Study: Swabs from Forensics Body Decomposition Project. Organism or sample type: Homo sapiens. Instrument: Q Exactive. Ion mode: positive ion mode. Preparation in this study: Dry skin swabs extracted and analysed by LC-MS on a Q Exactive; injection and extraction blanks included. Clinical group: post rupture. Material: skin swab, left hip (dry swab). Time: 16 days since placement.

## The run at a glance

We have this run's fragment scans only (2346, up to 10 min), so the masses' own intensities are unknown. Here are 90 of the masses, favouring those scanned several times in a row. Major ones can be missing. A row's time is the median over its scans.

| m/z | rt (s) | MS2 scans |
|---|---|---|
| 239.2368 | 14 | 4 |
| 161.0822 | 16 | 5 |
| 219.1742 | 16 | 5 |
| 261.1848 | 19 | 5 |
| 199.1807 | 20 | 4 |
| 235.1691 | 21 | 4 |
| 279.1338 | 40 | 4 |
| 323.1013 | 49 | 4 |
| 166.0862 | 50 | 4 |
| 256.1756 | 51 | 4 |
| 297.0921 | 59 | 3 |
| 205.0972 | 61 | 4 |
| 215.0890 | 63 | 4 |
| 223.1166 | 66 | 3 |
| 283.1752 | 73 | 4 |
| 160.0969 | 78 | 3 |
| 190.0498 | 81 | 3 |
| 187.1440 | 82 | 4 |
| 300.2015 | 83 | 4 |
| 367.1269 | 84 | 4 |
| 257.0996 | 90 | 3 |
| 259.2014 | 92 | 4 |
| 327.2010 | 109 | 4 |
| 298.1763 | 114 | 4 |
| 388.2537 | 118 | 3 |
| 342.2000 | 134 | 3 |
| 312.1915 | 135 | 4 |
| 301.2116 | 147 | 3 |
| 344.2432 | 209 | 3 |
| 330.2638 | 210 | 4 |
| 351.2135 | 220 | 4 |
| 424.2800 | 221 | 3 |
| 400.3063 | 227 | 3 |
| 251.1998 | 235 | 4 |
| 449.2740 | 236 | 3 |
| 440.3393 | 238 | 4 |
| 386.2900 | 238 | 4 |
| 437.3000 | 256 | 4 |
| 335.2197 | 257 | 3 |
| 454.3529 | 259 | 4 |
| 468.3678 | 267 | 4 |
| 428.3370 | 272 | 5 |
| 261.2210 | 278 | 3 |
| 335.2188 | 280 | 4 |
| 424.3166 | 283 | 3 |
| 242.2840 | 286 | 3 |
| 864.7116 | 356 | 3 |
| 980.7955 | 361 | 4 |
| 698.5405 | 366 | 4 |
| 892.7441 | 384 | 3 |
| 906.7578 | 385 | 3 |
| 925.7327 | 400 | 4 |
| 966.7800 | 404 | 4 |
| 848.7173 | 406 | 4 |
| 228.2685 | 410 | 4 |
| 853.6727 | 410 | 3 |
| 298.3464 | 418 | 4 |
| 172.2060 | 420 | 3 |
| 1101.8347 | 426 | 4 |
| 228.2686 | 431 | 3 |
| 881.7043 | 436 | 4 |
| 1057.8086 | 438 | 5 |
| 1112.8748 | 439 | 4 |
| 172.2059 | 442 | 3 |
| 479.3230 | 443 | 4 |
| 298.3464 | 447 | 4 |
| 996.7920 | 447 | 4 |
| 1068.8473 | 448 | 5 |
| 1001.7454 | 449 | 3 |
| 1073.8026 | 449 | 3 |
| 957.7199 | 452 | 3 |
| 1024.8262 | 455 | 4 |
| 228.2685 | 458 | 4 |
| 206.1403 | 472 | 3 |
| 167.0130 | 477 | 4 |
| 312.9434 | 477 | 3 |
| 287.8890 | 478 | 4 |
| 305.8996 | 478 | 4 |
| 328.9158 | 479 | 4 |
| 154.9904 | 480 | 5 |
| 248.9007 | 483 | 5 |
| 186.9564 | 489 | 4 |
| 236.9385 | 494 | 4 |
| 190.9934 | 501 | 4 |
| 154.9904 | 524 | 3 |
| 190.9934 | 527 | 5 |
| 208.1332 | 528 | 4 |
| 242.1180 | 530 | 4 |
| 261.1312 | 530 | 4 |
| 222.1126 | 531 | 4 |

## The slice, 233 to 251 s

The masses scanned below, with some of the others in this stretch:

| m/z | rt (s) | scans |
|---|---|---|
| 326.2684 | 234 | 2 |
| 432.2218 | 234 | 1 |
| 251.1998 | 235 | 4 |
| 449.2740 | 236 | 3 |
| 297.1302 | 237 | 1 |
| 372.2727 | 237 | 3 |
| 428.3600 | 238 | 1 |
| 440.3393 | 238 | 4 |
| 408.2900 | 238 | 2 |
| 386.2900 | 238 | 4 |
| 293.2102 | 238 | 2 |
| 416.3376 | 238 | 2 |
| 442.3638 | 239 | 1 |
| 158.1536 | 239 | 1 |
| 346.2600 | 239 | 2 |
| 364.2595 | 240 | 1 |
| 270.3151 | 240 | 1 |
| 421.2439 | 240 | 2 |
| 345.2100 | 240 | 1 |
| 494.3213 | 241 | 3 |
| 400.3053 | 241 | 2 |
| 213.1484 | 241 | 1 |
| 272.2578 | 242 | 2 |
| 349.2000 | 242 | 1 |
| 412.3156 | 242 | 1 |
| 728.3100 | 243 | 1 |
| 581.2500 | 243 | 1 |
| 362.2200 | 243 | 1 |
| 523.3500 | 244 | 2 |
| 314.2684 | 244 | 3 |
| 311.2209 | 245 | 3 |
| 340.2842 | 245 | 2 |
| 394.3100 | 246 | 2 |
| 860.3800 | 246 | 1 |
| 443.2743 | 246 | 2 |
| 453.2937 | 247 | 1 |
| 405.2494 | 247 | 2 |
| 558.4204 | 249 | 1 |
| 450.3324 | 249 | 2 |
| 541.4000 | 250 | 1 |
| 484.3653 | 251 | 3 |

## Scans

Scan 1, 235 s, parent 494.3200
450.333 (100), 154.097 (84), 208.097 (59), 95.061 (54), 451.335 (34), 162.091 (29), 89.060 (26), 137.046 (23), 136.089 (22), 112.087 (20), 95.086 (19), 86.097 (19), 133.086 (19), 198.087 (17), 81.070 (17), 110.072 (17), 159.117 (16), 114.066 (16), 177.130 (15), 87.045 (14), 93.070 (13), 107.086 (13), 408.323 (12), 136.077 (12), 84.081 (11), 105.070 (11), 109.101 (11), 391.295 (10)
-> Mass differences fit CO2 to 450.333. By mass alone: 159.117 C12H15+, 154.097 C7H12N3O+, 109.101 C8H13+, 107.086 C8H11+, 105.070 C8H9+, 95.086 C7H11+, 95.061 C5H7N2+, 93.070 C7H9+, 89.060 C4H9O2+, 86.097 C5H12N+, 84.081 C5H10N+, 81.070 C6H9+.

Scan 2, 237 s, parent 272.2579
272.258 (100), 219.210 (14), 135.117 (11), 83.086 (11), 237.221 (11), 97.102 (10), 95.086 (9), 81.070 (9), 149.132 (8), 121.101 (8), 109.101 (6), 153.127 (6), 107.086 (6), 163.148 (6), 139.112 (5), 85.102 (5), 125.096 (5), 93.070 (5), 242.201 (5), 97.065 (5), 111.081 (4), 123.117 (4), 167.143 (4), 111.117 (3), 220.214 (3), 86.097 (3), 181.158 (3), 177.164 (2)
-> Likely formula C16H33NO2 ([M+H]+, ion C16H34NO2+).
Fragment ions:
- m/z 272.258 C16H34NO2+ (precursor)
- m/z 237.221 C16H29O+
- m/z 219.210 C16H27+
- m/z 177.164 C13H21+
- m/z 149.132 C11H17+
- m/z 139.112 C9H15O+
- m/z 135.117 C10H15+
- m/z 125.096 C8H13O+
- m/z 123.117 C9H15+
- m/z 121.101 C9H13+
- m/z 111.117 C8H15+
- m/z 111.081 C7H11O+
- m/z 109.101 C8H13+
- m/z 107.086 C8H11+
- m/z 97.102 C7H13+
- m/z 97.065 C6H9O+
- m/z 95.086 C7H11+
- m/z 93.070 C7H9+
- m/z 86.097 C5H12N+
- m/z 85.102 C6H13+
- m/z 83.086 C6H11+
- m/z 81.070 C6H9+

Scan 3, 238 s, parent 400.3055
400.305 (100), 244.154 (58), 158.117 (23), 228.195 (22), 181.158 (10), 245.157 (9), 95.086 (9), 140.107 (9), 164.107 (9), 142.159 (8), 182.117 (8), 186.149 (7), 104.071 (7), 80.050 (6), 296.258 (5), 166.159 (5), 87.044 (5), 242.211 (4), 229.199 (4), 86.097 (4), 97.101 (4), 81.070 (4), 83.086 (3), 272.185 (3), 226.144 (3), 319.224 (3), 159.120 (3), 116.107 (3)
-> Ion formula probably C22H42NO5+.
Fragment ions:
- m/z 400.305 C22H42NO5+ (precursor)
- m/z 296.258 C18H34NO2+
- m/z 272.185 C14H26NO4+
- m/z 244.154 C12H22NO4+
- m/z 242.211 C14H28NO2+
- m/z 228.195 C13H26NO2+
- m/z 226.144 C12H20NO3+
- m/z 186.149 C10H20NO2+
- m/z 182.117 C10H16NO2+
- m/z 181.158 C12H21O+
- m/z 166.159 C11H20N+
- m/z 164.107 C10H14NO+
- m/z 158.117 C8H16NO2+
- m/z 142.159 C9H20N+
- m/z 140.107 C8H14NO+
- m/z 116.107 C6H14NO+
- m/z 104.071 C4H10NO2+
- m/z 97.101 C7H13+
- m/z 95.086 C7H11+
- m/z 87.044 C4H7O2+
- m/z 86.097 C5H12N+
- m/z 83.086 C6H11+
- m/z 81.070 C6H9+
- m/z 80.050 C5H6N+

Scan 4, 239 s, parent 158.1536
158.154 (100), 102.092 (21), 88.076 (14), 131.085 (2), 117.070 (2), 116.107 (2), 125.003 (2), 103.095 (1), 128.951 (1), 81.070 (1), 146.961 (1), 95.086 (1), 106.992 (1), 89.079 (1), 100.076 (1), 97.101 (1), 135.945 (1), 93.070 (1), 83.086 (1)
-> Likely formula C9H19NO ([M+H]+, ion C9H20NO+).
Fragment ions:
- m/z 158.154 C9H20NO+ (precursor)
- m/z 116.107 C6H14NO+
- m/z 102.092 C5H12NO+
- m/z 95.086 C7H11+
- m/z 88.076 C4H10NO+
- m/z 81.070 C6H9+

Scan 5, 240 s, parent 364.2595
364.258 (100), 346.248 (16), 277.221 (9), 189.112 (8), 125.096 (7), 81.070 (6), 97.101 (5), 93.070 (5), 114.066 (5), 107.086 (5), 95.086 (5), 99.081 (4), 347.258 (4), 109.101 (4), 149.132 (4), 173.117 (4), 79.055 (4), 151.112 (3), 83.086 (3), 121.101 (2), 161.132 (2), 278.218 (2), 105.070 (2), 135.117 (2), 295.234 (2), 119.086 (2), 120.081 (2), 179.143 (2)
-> By mass alone: 161.132 C12H17+, 149.132 C11H17+, 135.117 C10H15+, 121.101 C9H13+, 120.081 C8H10N+, 119.086 C9H11+, 109.101 C8H13+, 107.086 C8H11+, 105.070 C8H9+, 99.081 C6H11O+, 97.101 C7H13+, 95.086 C7H11+, 93.070 C7H9+, 83.086 C6H11+, 81.070 C6H9+, 79.055 C6H7+.

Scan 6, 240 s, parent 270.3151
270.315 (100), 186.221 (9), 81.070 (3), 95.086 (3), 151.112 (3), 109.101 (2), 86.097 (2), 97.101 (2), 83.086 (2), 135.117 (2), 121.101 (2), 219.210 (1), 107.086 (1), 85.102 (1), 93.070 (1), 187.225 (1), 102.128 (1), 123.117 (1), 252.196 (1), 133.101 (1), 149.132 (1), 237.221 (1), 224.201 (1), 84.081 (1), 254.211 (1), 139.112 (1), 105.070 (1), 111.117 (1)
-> The ion is C18H40N+.

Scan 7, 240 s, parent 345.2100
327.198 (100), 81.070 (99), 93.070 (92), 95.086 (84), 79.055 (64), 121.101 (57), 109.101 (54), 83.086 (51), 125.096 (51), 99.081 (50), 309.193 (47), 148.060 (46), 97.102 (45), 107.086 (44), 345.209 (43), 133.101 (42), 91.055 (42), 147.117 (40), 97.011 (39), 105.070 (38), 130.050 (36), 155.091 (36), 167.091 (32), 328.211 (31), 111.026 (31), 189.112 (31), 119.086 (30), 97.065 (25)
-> By mass alone: 147.117 C11H15+, 133.101 C10H13+, 130.050 C5H8NO3+, 121.101 C9H13+, 119.086 C9H11+, 109.101 C8H13+, 107.086 C8H11+, 105.070 C8H9+, 99.081 C6H11O+, 97.102 C7H13+, 97.065 C6H9O+, 95.086 C7H11+, 93.070 C7H9+, 91.055 C7H7+, 83.086 C6H11+, 81.070 C6H9+, 79.055 C6H7+.

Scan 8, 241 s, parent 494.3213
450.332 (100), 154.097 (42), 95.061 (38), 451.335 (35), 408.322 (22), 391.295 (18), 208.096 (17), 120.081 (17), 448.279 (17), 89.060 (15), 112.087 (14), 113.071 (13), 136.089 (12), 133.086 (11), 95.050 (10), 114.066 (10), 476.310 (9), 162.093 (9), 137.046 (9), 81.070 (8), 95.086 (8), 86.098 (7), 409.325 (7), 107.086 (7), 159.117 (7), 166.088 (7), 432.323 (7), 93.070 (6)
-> Mass differences fit CO2 to 450.332, C2H6O to 448.279, C3H2O3 to 408.322. Formula candidates: C26H44N3O6+ 0.66. Top candidate: [M+H]+ of C26H43N3O6. Assuming C26H44N3O6+: assigned ions: 450.332 C25H44N3O4+, 448.279 C24H38N3O5+, 432.323 C25H42N3O3+, 408.322 C23H42N3O3+, 391.295 C23H39N2O3+, 208.096 C11H14NO3+, 159.117 C12H15+, 154.097 C7H12N3O+, 120.081 C8H10N+, 114.066 C4H8N3O+, 113.071 C5H9N2O+, 112.087 C5H10N3+, 107.086 C8H11+, 95.086 C7H11+, 95.061 C5H7N2+, 95.050 C6H7O+, 93.070 C7H9+, 81.070 C6H9+.

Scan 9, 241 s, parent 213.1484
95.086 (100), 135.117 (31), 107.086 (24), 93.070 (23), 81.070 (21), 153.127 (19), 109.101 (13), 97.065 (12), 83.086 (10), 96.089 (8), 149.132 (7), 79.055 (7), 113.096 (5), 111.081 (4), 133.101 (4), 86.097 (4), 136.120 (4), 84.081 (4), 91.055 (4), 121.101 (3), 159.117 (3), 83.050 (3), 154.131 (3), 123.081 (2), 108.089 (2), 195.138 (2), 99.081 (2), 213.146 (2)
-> The ion is C12H21O3+.
Fragment ions:
- m/z 153.127 C10H17O+
- m/z 149.132 C11H17+
- m/z 135.117 C10H15+
- m/z 133.101 C10H13+
- m/z 113.096 C7H13O+
- m/z 111.081 C7H11O+
- m/z 109.101 C8H13+
- m/z 107.086 C8H11+
- m/z 97.065 C6H9O+
- m/z 95.086 C7H11+
- m/z 93.070 C7H9+
- m/z 83.086 C6H11+
- m/z 81.070 C6H9+
- m/z 79.055 C6H7+

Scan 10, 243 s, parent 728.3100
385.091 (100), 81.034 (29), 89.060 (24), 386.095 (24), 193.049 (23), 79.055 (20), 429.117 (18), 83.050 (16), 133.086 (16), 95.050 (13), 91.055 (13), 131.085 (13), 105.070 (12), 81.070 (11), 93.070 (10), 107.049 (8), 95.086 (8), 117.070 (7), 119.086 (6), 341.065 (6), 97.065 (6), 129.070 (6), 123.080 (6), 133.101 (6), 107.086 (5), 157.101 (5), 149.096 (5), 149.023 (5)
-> Likely formula C34H46O16 ([M+NH4]+, ion C34H50NO16+).
Fragment ions:
- m/z 385.091 C20H17O8+
- m/z 341.065 C18H13O7+
- m/z 193.049 C10H9O4+
- m/z 157.101 C12H13+
- m/z 149.096 C10H13O+
- m/z 149.023 C8H5O3+
- m/z 133.101 C10H13+
- m/z 133.086 C6H13O3+
- m/z 131.085 C10H11+
- m/z 129.070 C10H9+
- m/z 123.080 C8H11O+
- m/z 119.086 C9H11+
- m/z 117.070 C9H9+
- m/z 107.086 C8H11+
- m/z 107.049 C7H7O+
- m/z 105.070 C8H9+
- m/z 97.065 C6H9O+
- m/z 95.086 C7H11+
- m/z 95.050 C6H7O+
- m/z 93.070 C7H9+
- m/z 91.055 C7H7+
- m/z 89.060 C4H9O2+
- m/z 83.050 C5H7O+
- m/z 81.070 C6H9+
- m/z 81.034 C5H5O+
- m/z 79.055 C6H7+
Possible structures for C34H46O16 [M+NH4]+ (probability):
- 0.10 O=C(OCCOCCOCCOCCO)c1ccc(C(=O)OCCOC(=O)c2ccc(C(=O)OCCOCCOCCOCCO)cc2)cc1 (in silico)
- 0.03 O=C(OCCOCCOCCOCCO)c1cccc(C(=O)OCCOC(=O)c2cccc(C(=O)OCCOCCOCCOCCO)c2)c1 (in silico)
- 0.87 something else

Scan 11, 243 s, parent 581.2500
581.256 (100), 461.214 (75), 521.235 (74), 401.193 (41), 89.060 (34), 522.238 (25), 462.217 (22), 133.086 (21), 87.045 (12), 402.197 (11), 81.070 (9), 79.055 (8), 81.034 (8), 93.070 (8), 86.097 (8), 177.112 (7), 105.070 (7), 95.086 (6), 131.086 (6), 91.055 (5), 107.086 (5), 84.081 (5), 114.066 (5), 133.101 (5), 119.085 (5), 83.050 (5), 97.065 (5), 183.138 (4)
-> By mass alone: 133.101 C10H13+, 131.086 C10H11+, 119.085 C9H11+, 107.086 C8H11+, 105.070 C8H9+, 97.065 C6H9O+, 95.086 C7H11+, 93.070 C7H9+, 91.055 C7H7+, 89.060 C4H9O2+, 87.045 C4H7O2+, 86.097 C5H12N+, 84.081 C5H10N+, 83.050 C5H7O+, 81.070 C6H9+, 81.034 C5H5O+, 79.055 C6H7+.

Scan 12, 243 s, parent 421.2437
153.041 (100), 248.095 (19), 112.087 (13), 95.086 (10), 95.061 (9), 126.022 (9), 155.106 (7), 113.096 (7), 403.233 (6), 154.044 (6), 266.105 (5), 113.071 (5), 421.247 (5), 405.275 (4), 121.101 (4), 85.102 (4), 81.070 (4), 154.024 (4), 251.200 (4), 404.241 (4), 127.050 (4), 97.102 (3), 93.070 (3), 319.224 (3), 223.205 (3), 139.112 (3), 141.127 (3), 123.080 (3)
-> Likely formula C21H32N4O5 ([M+H]+, ion C21H33N4O5+). A better scan would help confirm this.
Fragment ions:
- m/z 421.247 C21H33N4O5+ (precursor)
- m/z 403.233 C21H31N4O4+
- m/z 251.200 C16H27O2+
- m/z 155.106 C9H15O2+
- m/z 154.024 C5H4N3O3+
- m/z 153.041 C5H5N4O2+
- m/z 121.101 C9H13+
- m/z 113.096 C7H13O+
- m/z 113.071 C5H9N2O+
- m/z 112.087 C5H10N3+
- m/z 95.086 C7H11+
- m/z 95.061 C5H7N2+
- m/z 85.102 C6H13+
- m/z 81.070 C6H9+

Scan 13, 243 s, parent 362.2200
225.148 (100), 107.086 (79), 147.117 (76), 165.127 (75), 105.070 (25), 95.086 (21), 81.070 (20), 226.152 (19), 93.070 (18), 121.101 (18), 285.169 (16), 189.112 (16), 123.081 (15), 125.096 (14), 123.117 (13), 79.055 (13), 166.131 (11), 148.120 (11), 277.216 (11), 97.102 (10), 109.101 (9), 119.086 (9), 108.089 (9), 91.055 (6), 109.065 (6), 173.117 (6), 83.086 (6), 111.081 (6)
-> By mass alone: 147.117 C11H15+, 123.117 C9H15+, 121.101 C9H13+, 119.086 C9H11+, 111.081 C7H11O+, 109.101 C8H13+, 107.086 C8H11+, 105.070 C8H9+, 97.102 C7H13+, 95.086 C7H11+, 93.070 C7H9+, 91.055 C7H7+, 83.086 C6H11+, 81.070 C6H9+, 79.055 C6H7+.

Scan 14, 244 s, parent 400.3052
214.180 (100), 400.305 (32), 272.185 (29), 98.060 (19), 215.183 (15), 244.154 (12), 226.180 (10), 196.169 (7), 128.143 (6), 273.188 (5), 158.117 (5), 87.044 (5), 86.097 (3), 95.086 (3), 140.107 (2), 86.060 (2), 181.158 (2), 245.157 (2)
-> Likely formula C22H41NO5 ([M+H]+, ion C22H42NO5+).
Fragment ions:
- m/z 400.305 C22H42NO5+ (precursor)
- m/z 272.185 C14H26NO4+
- m/z 244.154 C12H22NO4+
- m/z 226.180 C13H24NO2+
- m/z 214.180 C12H24NO2+
- m/z 196.169 C12H22NO+
- m/z 158.117 C8H16NO2+
- m/z 128.143 C8H18N+
- m/z 98.060 C5H8NO+
- m/z 87.044 C4H7O2+

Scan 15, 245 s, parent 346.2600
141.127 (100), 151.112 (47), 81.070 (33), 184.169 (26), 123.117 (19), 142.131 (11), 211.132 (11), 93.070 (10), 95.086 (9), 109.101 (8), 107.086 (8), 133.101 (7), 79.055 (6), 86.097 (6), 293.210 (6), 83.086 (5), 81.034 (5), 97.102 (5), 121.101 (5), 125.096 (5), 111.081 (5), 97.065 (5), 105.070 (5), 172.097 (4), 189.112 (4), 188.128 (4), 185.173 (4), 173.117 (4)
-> The ion is C18H36NO5+.
Fragment ions:
- m/z 293.210 C18H29O3+
- m/z 189.112 C9H17O4+
- m/z 188.128 C9H18NO3+
- m/z 184.169 C11H22NO+
- m/z 172.097 C8H14NO3+
- m/z 151.112 C10H15O+
- m/z 141.127 C9H17O+
- m/z 133.101 C10H13+
- m/z 125.096 C8H13O+
- m/z 123.117 C9H15+
- m/z 121.101 C9H13+
- m/z 111.081 C7H11O+
- m/z 109.101 C8H13+
- m/z 107.086 C8H11+
- m/z 105.070 C8H9+
- m/z 97.102 C7H13+
- m/z 97.065 C6H9O+
- m/z 95.086 C7H11+
- m/z 93.070 C7H9+
- m/z 83.086 C6H11+
- m/z 81.070 C6H9+
- m/z 81.034 C5H5O+
- m/z 79.055 C6H7+

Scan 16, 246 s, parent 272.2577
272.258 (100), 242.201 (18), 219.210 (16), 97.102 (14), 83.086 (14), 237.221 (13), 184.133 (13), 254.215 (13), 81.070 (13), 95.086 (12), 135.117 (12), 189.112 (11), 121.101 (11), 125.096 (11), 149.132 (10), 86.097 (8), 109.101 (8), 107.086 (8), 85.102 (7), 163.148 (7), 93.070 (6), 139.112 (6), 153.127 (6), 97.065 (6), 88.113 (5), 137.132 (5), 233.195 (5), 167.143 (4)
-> The ion is C16H34NO2+.
Fragment ions:
- m/z 272.258 C16H34NO2+ (precursor)
- m/z 237.221 C16H29O+
- m/z 219.210 C16H27+
- m/z 149.132 C11H17+
- m/z 139.112 C9H15O+
- m/z 137.132 C10H17+
- m/z 135.117 C10H15+
- m/z 125.096 C8H13O+
- m/z 121.101 C9H13+
- m/z 109.101 C8H13+
- m/z 107.086 C8H11+
- m/z 97.102 C7H13+
- m/z 97.065 C6H9O+
- m/z 95.086 C7H11+
- m/z 93.070 C7H9+
- m/z 85.102 C6H13+
- m/z 83.086 C6H11+
- m/z 81.070 C6H9+

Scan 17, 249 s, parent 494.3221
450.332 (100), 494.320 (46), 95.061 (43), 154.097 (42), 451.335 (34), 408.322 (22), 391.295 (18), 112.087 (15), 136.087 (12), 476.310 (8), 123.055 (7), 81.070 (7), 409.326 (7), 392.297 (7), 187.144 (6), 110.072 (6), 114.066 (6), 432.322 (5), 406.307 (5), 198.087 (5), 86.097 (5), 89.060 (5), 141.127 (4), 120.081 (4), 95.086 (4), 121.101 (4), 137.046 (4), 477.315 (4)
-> Ion formula probably C26H44N3O6+. Another ion of the same compound would help confirm this.
Fragment ions:
- m/z 494.320 C26H44N3O6+ (precursor)
- m/z 476.310 C26H42N3O5+
- m/z 450.332 C25H44N3O4+
- m/z 432.322 C25H42N3O3+
- m/z 408.322 C23H42N3O3+
- m/z 406.307 C23H40N3O3+
- m/z 391.295 C23H39N2O3+
- m/z 198.087 C8H12N3O3+
- m/z 187.144 C9H19N2O2+
- m/z 154.097 C7H12N3O+
- m/z 141.127 C9H17O+
- m/z 136.087 C7H10N3+
- m/z 123.055 C6H7N2O+
- m/z 114.066 C4H8N3O+
- m/z 112.087 C5H10N3+
- m/z 110.072 C5H8N3+
- m/z 95.061 C5H7N2+
- m/z 86.097 C5H12N+
- m/z 81.070 C6H9+

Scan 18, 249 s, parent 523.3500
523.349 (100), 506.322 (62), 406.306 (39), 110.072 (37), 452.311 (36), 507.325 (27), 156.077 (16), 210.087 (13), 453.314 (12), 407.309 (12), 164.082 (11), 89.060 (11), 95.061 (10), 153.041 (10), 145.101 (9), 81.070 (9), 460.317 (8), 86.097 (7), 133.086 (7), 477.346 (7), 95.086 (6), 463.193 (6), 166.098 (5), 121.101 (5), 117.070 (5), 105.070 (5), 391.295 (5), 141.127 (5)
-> Mass differences fit CH2O2 to 477.346. Formula candidates: C27H47N4O6+ 0.61. Top candidate: [M+H]+ of C27H46N4O6. Assuming C27H47N4O6+: fragments: 506.322 C27H44N3O6+, 477.346 C26H45N4O4+, 460.317 C26H42N3O4+, 452.311 C24H42N3O5+, 406.306 C23H40N3O3+, 391.295 C23H39N2O3+, 210.087 C9H12N3O3+, 166.098 C8H12N3O+, 164.082 C8H10N3O+, 156.077 C6H10N3O2+, 145.101 C11H13+, 141.127 C9H17O+, 121.101 C9H13+, 117.070 C9H9+, 110.072 C5H8N3+, 105.070 C8H9+, 95.086 C7H11+, 95.061 C5H7N2+, 86.097 C5H12N+, 81.070 C6H9+.

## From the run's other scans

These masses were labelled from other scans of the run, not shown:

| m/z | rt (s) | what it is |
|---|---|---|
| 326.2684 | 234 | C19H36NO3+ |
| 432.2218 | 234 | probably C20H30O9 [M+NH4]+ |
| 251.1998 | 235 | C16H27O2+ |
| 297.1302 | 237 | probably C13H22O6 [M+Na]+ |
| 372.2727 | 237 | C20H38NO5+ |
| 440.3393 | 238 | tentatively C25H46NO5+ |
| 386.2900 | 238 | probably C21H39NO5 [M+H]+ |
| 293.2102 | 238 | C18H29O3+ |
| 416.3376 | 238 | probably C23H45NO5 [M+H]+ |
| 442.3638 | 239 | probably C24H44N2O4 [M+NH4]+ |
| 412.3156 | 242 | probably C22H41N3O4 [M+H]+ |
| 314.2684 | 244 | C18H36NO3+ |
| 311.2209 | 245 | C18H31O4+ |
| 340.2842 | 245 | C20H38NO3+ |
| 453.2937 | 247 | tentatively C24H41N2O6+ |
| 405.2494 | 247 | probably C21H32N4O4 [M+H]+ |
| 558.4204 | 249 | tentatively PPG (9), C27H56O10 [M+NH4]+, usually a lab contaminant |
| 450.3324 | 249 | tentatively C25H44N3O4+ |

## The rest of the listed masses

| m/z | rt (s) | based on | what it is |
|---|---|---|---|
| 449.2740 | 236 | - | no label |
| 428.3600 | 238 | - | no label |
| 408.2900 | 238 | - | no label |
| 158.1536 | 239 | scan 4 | probably C9H19NO [M+H]+ |
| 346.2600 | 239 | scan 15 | C18H36NO5+ |
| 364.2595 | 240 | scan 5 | no label |
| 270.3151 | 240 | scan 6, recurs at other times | probably C18H40N+ (perhaps background, or a peak's tail) |
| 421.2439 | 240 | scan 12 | probably C21H32N4O5 [M+H]+ |
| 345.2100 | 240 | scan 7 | no label |
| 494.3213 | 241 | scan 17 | tentatively C26H44N3O6+ |
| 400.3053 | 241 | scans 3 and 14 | probably C22H41NO5 [M+H]+ |
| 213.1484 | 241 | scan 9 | C12H21O3+ |
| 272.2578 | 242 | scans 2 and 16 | probably C16H33NO2 [M+H]+ |
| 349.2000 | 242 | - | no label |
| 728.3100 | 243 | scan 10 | probably C34H46O16 [M+NH4]+ |
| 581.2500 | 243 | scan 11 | no label |
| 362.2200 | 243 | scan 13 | no label |
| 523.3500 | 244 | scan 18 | no label |
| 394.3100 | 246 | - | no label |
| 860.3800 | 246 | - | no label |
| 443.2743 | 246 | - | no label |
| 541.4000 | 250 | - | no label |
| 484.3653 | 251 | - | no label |